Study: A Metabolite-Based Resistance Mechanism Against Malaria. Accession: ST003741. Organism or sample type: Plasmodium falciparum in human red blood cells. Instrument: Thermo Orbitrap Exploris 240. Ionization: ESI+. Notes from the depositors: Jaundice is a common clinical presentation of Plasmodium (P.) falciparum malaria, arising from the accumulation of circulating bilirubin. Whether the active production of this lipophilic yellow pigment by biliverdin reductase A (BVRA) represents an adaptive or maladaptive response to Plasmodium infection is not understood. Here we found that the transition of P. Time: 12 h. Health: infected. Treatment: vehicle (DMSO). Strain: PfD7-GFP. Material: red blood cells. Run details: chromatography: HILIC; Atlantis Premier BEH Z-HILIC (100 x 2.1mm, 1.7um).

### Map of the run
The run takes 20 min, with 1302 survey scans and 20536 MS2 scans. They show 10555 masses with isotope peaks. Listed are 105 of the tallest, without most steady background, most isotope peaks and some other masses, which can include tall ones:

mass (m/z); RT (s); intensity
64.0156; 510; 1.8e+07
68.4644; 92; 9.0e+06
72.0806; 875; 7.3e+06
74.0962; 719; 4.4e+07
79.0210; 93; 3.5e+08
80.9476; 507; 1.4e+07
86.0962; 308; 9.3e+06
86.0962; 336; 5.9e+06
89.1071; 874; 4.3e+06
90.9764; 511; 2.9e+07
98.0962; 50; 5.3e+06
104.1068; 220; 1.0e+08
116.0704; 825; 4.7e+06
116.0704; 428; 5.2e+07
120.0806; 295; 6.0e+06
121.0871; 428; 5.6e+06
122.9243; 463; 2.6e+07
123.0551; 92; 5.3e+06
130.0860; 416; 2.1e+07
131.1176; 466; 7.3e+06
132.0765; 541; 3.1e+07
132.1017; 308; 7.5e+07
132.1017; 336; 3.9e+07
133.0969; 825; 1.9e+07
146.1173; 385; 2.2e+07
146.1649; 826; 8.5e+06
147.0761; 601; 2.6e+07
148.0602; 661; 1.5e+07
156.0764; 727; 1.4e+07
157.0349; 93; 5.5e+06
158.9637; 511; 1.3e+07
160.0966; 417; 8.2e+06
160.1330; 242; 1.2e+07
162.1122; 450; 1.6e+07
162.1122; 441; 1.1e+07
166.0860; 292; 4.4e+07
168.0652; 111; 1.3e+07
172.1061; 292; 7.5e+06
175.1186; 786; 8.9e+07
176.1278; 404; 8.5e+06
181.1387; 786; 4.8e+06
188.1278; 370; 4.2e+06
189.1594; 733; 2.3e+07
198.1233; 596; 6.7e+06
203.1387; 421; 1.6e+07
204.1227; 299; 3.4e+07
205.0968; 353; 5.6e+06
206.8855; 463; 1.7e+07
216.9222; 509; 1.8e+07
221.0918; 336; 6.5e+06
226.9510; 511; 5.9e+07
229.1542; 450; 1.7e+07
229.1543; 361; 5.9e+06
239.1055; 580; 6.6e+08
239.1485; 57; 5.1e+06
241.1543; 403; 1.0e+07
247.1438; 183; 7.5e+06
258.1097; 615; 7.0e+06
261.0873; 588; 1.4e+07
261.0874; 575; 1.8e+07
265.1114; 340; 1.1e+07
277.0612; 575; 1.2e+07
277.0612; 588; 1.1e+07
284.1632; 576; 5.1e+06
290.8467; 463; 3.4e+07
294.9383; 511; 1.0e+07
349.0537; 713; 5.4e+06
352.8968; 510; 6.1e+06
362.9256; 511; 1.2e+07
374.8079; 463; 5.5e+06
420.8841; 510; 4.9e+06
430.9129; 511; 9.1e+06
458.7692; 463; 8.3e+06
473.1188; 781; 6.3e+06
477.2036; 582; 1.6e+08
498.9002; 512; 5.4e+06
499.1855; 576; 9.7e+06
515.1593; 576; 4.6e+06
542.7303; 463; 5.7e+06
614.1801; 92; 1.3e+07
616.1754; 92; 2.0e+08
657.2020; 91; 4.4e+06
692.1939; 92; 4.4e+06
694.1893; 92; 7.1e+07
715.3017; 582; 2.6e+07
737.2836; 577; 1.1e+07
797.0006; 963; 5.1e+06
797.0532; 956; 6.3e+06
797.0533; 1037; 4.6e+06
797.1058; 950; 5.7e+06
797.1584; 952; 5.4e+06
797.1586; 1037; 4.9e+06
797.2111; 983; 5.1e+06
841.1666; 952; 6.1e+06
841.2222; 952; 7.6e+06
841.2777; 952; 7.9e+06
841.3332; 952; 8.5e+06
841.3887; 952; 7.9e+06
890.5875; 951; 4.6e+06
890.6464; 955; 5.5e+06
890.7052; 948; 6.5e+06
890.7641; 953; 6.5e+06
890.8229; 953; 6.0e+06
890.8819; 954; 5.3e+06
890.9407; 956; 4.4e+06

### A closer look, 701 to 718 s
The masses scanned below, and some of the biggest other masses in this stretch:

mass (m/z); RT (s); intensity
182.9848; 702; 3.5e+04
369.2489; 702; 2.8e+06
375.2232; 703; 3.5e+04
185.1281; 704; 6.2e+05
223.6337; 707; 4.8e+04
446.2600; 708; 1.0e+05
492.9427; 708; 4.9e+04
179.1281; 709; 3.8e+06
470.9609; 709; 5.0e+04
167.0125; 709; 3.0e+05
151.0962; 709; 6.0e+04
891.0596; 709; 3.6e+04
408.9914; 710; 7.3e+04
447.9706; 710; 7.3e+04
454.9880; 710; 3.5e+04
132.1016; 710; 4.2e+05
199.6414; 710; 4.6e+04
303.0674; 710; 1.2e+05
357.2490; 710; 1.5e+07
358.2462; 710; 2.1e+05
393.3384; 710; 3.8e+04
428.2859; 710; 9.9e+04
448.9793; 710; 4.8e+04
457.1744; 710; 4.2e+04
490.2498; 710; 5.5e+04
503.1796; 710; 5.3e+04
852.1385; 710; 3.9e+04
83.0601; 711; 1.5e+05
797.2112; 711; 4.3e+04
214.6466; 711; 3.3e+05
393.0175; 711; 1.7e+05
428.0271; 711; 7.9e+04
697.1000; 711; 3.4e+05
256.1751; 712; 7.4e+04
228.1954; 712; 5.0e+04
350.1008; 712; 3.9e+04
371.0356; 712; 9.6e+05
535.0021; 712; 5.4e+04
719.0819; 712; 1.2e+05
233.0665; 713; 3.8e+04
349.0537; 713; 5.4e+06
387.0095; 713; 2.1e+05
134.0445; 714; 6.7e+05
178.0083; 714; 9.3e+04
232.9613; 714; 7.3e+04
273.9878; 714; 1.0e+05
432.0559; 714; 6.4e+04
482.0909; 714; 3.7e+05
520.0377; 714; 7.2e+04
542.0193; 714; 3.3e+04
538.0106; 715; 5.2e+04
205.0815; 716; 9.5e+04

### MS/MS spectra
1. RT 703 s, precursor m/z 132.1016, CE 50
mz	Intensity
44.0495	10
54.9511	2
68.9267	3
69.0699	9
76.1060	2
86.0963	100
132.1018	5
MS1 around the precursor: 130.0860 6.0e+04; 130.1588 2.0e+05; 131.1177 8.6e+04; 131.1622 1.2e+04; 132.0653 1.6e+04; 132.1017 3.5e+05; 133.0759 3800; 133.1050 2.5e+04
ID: [M+H]+ of C6H13NO2; probably Leucine, CC(C)CC(N)C(=O)O or a near isomer. Confidence 0.82. Class: Carboxylic acids and derivatives.
Fragment ions: 44.0495 C2H6N+ (C4H8O2 lost); 69.0699 C5H9+ (CH5NO2 lost); 86.0963 C5H12N+ (CH2O2 lost); 132.1018 C6H14NO2+ precursor

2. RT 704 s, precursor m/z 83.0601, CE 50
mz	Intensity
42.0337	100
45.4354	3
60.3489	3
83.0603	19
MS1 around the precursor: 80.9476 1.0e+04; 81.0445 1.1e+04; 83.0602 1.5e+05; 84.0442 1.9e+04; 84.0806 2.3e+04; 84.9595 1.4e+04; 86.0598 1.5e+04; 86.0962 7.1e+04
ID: Ion formula C4H7N2+; adduct and structure open. This scan alone may not settle the call. Confidence 0.98.
Fragment ions: 42.0337 C2H4N+ (C2H3N lost); 83.0603 C4H7N2+ precursor

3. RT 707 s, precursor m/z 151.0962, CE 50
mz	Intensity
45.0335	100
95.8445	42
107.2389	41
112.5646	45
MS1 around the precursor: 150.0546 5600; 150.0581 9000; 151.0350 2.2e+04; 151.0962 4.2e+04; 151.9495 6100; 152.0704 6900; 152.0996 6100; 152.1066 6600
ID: Ion formula C6H15O4+; adduct and structure open. This scan alone may not settle the call. Some main peaks are unassigned, so the spectrum may be mixed.

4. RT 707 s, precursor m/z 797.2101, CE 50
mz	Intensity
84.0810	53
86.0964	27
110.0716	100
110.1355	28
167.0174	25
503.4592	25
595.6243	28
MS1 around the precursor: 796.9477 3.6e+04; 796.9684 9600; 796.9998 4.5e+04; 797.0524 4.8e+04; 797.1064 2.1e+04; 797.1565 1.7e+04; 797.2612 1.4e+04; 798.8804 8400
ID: Fragments with one fitting formula: 110.0716 C5H8N3+, 86.0964 C5H12N+, 84.0810 C5H10N+.

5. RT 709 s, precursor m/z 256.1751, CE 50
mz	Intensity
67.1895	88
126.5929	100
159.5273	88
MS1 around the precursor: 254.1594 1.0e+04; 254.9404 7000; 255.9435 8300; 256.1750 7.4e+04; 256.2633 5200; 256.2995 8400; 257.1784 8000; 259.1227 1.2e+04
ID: Ion formula C10H26NO6+; adduct and structure open. Another ion of the same compound would help confirm this. Some main peaks are unassigned, so the spectrum may be mixed.

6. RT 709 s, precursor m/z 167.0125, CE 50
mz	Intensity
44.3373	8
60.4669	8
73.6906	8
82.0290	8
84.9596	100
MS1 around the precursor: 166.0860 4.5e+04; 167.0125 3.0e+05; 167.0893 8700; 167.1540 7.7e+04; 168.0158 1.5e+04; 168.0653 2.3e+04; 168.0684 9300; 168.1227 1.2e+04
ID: Likely inorganic or metal-containing ion. This scan alone may not settle the call. Confidence 0.78.

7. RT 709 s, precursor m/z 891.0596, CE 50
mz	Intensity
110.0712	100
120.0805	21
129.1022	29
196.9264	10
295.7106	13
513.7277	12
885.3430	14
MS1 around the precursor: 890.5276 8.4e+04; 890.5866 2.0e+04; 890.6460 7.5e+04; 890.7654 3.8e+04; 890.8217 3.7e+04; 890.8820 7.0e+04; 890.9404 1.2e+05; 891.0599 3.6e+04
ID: Fragments with one fitting formula: 129.1022 C6H13N2O+, 120.0805 C8H10N+, 110.0712 C5H8N3+. The spectrum may be mixed.

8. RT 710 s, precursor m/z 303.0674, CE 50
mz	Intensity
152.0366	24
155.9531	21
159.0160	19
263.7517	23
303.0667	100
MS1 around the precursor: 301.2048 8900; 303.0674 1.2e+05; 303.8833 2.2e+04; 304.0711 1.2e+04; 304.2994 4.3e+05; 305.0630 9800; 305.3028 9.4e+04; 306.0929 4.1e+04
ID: Ion formula C8H19N2O6S2+; adduct and structure open. This scan alone may not settle the call.

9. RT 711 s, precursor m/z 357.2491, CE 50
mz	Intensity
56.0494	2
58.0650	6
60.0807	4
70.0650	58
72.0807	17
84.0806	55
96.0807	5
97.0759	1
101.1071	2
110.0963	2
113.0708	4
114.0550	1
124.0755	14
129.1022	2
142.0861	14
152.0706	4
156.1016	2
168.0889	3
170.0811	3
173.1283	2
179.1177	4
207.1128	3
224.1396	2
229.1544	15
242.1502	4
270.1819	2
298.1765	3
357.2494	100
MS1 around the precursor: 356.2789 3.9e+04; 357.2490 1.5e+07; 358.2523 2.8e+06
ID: Ion C17H33N4O4+, likely [M+H]+ of C17H32N4O4; structure open. This spectrum alone may not be enough to confirm it. Confidence 0.70.
Fragment ions: 58.0650 C3H8N+; 60.0807 C3H10N+; 70.0650 C4H8N+; 72.0807 C4H10N+; 84.0806 C5H10N+; 96.0807 C6H10N+; 113.0708 C5H9N2O+; 124.0755 C7H10NO+; 142.0861 C7H12NO2+; 152.0706 C8H10NO2+; 170.0811 C8H12NO3+ (C9H21N3O lost); 179.1177 C10H15N2O+ (C7H18N2O3 lost); 229.1544 C11H21N2O3+ (C6H12N2O lost); 242.1502 C11H20N3O3+ (C6H13NO lost); 298.1765 C14H24N3O4+ (C3H9N lost); 357.2494 C17H33N4O4+ precursor

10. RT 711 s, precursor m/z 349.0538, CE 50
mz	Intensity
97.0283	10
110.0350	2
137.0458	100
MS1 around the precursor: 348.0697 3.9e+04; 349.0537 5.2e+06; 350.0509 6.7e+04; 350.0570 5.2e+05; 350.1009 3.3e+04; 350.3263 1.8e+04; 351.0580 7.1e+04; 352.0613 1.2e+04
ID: [M+H]+ of Inosine-5'-monophosphate (C10H13N4O8P); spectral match. O=P(O)(O)OCC1OC(n2cnc3c(O)ncnc32)C(O)C1O.
Fragment ions: 97.0283 C5H5O2+; 110.0350 C4H4N3O+; 137.0458 C5H5N4O+ from *n1cnc2c(O)ncnc21

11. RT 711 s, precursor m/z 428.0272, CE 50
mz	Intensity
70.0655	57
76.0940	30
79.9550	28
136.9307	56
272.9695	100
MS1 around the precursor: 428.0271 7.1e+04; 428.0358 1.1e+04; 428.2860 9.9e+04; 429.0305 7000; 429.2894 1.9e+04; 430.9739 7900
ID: Likely inorganic or metal-containing ion. Confidence 0.65. The spectrum may be mixed.

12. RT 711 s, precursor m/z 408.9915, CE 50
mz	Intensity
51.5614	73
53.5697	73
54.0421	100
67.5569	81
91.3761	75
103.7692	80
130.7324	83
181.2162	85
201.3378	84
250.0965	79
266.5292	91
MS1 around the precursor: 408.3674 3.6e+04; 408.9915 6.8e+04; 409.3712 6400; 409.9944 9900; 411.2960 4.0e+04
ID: Ion formula C10H12KN4NaO8P+; adduct and structure open. Another ion of the same compound would help confirm this. Some main peaks are unassigned, so the spectrum may be mixed.

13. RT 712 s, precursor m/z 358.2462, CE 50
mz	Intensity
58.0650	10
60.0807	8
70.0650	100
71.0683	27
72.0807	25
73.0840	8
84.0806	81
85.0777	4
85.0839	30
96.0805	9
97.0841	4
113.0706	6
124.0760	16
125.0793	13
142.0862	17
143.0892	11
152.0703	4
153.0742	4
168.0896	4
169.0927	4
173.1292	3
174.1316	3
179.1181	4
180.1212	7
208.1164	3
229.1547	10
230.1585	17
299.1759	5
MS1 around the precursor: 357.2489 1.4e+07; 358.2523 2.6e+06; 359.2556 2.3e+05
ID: Fragments with one fitting formula: 142.0862 C7H12NO2+, 124.0760 C7H10NO+, 113.0706 C5H9N2O+, 96.0805 C6H10N+, 84.0806 C5H10N+, 72.0807 C4H10N+, 70.0650 C4H8N+, 60.0807 C3H10N+, 58.0650 C3H8N+. The spectrum may be mixed.

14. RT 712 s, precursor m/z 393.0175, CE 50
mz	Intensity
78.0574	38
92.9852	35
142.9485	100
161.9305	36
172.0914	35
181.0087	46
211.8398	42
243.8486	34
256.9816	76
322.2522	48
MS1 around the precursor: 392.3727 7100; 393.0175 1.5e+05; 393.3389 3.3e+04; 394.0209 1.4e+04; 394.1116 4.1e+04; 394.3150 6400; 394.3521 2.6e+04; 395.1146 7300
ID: Elutes with scan 10, and the two masses fit one molecule, C10H13N4O8P, as [M+H]+ there and [M+2Na-H]+ here. From this scan alone: Likely inorganic or metal-containing ion. Confidence 0.65.

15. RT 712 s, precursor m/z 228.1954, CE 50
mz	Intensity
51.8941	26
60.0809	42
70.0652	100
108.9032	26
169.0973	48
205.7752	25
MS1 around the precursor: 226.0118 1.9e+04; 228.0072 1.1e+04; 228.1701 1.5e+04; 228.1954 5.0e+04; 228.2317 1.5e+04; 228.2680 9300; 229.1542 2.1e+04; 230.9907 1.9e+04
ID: Ion C13H26NO2+, likely [M+H]+ of C13H25NO2; structure open. Confidence 0.72. The spectrum may be mixed.
Fragment ions: 60.0809 C3H10N+ (C10H16O2 lost); 70.0652 C4H8N+ (C9H18O2 lost)

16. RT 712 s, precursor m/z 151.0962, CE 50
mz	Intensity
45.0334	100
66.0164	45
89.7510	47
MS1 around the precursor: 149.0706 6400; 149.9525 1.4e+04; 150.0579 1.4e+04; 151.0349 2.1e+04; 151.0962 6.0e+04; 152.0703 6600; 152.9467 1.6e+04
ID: Ion formula C6H15O4+; adduct and structure open. Confidence 0.99.
Ranked candidates for C6H14O4 [M+H]+: Triethylene glycol, OCCOCCOCCO 0.13; 2,4-dimethoxybutane-1,3-diol, COCC(O)C(CO)OC 0.04; other 0.83
Fragment ions: 45.0334 C2H5O+ (C4H10O3 lost)

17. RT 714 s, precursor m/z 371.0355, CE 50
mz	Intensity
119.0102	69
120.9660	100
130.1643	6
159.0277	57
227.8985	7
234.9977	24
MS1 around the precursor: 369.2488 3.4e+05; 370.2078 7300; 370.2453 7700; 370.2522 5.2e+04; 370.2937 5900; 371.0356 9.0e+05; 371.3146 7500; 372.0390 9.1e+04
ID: Comes out with scan 10, and the two masses fit one molecule, C10H13N4O8P, as [M+H]+ there and [M+Na]+ here. [M+Na]+ of C10H13N4O8P, probably Inosine-5'-monophosphate, O=c1nc[nH]c2c1ncn2C1OC(COP(=O)(O)O)C(O)C1O. Confidence 0.74. Class: Purine nucleotides.
Ranked candidates for C10H13N4O8P [M+Na]+: Inosine-5'-monophosphate, O=c1nc[nH]c2c1ncn2C1OC(COP(=O)(O)O)C(O)C1O 0.74; other 0.26
Fragment ions: 119.0102 C5H4NaO2+

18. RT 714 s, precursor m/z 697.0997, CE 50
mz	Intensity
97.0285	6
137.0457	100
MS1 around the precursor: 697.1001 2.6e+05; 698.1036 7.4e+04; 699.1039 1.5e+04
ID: Elutes with scan 10, and the two masses fit one molecule, C10H13N4O8P, as [M+H]+ there and [2M+H]+ here. So this ion is probably C20H27N8O16P2+.
Fragment ions: 97.0285 C5H5O2+; 137.0457 C5H5N4O+

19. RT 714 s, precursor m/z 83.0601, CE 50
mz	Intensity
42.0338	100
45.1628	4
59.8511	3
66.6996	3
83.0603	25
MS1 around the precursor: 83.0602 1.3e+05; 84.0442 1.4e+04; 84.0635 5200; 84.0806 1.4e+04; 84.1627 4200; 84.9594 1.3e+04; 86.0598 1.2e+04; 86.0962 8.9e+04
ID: Ion formula C4H7N2+; adduct and structure open. This scan alone may not settle the call. Confidence 0.97.
Fragment ions: 42.0338 C2H4N+ (C2H3N lost); 83.0603 C4H7N2+ precursor

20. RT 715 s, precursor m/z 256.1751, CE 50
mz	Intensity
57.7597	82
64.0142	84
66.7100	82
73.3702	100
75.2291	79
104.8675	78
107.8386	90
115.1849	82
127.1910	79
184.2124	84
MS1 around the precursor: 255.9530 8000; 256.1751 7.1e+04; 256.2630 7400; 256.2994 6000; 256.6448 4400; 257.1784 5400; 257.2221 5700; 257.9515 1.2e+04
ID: Ion formula C10H26NO6+; adduct and structure open. Another ion of the same compound would help confirm this. Some main peaks are unassigned, so the spectrum may be mixed.

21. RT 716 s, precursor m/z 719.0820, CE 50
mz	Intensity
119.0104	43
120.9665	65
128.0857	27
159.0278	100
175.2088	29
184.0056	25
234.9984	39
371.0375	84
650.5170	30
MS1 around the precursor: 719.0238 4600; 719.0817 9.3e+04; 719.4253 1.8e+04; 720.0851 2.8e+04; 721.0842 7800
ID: Appears at about the same time as scan 10, and together they fit one molecule, C10H13N4O8P, as [M+H]+ there and [2M+Na]+ here. That would make the ion C20H26N8NaO16P2+.
Fragment ions: 119.0104 C5H4NaO2+

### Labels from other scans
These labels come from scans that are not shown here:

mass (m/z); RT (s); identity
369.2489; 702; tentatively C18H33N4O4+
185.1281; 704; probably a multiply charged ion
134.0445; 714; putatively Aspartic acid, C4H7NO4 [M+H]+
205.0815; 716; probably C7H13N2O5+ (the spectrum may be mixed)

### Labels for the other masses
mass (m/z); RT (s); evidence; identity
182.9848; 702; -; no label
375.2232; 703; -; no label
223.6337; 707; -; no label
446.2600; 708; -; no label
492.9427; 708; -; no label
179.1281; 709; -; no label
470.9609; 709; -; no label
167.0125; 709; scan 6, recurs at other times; probably an inorganic or metal-containing ion (perhaps background, or a peak's tail)
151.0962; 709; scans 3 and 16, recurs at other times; probably C6H15O4+ (the spectrum may be mixed) (perhaps background, or a peak's tail)
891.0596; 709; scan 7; no label
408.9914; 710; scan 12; probably C10H12KN4NaO8P+ (the spectrum may be mixed)
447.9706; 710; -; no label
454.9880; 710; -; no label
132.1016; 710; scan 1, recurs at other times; likely Leucine or an isomer, C6H13NO2 [M+H]+ (perhaps background, or a peak's tail)
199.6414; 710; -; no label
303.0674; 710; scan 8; probably C8H19N2O6S2+
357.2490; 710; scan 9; probably C17H32N4O4 [M+H]+
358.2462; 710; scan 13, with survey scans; probably an isotope peak of 357.2490
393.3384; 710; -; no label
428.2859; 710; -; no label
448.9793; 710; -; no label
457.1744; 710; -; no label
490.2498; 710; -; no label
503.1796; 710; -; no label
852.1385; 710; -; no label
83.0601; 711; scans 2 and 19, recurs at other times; probably C4H7N2+ (perhaps background, or a peak's tail)
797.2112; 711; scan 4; no label
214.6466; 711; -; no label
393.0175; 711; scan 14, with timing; probably [M+2Na-H]+ of the molecule that gives 349.0537 (putatively Inosine-5'-monophosphate)
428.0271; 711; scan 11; probably an inorganic or metal-containing ion
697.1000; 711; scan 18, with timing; probably [2M+H]+ of the molecule that gives 349.0537 (putatively Inosine-5'-monophosphate)
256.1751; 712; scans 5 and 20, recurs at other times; probably C10H26NO6+ (the spectrum may be mixed) (perhaps background, or a peak's tail)
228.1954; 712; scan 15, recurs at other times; probably C13H25NO2 [M+H]+ (the spectrum may be mixed) (perhaps background, or a peak's tail)
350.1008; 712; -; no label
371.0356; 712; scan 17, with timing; probably [M+Na]+ of the molecule that gives 349.0537 (putatively Inosine-5'-monophosphate)
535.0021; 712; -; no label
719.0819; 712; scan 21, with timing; probably [2M+Na]+ of the molecule that gives 349.0537 (putatively Inosine-5'-monophosphate)
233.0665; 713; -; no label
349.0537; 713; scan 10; putatively Inosine-5'-monophosphate, C10H13N4O8P [M+H]+
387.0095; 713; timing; probably [M+K]+ of the molecule that gives 349.0537 (putatively Inosine-5'-monophosphate)
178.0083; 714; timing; probably [M+2Na-H]+ of the molecule that gives 134.0445 (putatively Aspartic acid)
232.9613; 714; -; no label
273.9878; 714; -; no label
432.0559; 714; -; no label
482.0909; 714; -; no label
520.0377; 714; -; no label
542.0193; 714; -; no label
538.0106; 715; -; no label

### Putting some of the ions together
- At 713 s, 6 masses probably come from one molecule, putatively Inosine-5'-monophosphate (C10H13N4O8P): 349.0537 [M+H]+, 371.0356 [M+Na]+, 387.0095 [M+K]+, 393.0175 [M+2Na-H]+, 697.1000 [2M+H]+ and 719.0819 [2M+Na]+.
- At 714 s, 2 masses probably come from one molecule, putatively Aspartic acid (C4H7NO4): 134.0445 [M+H]+ and 178.0083 [M+2Na-H]+.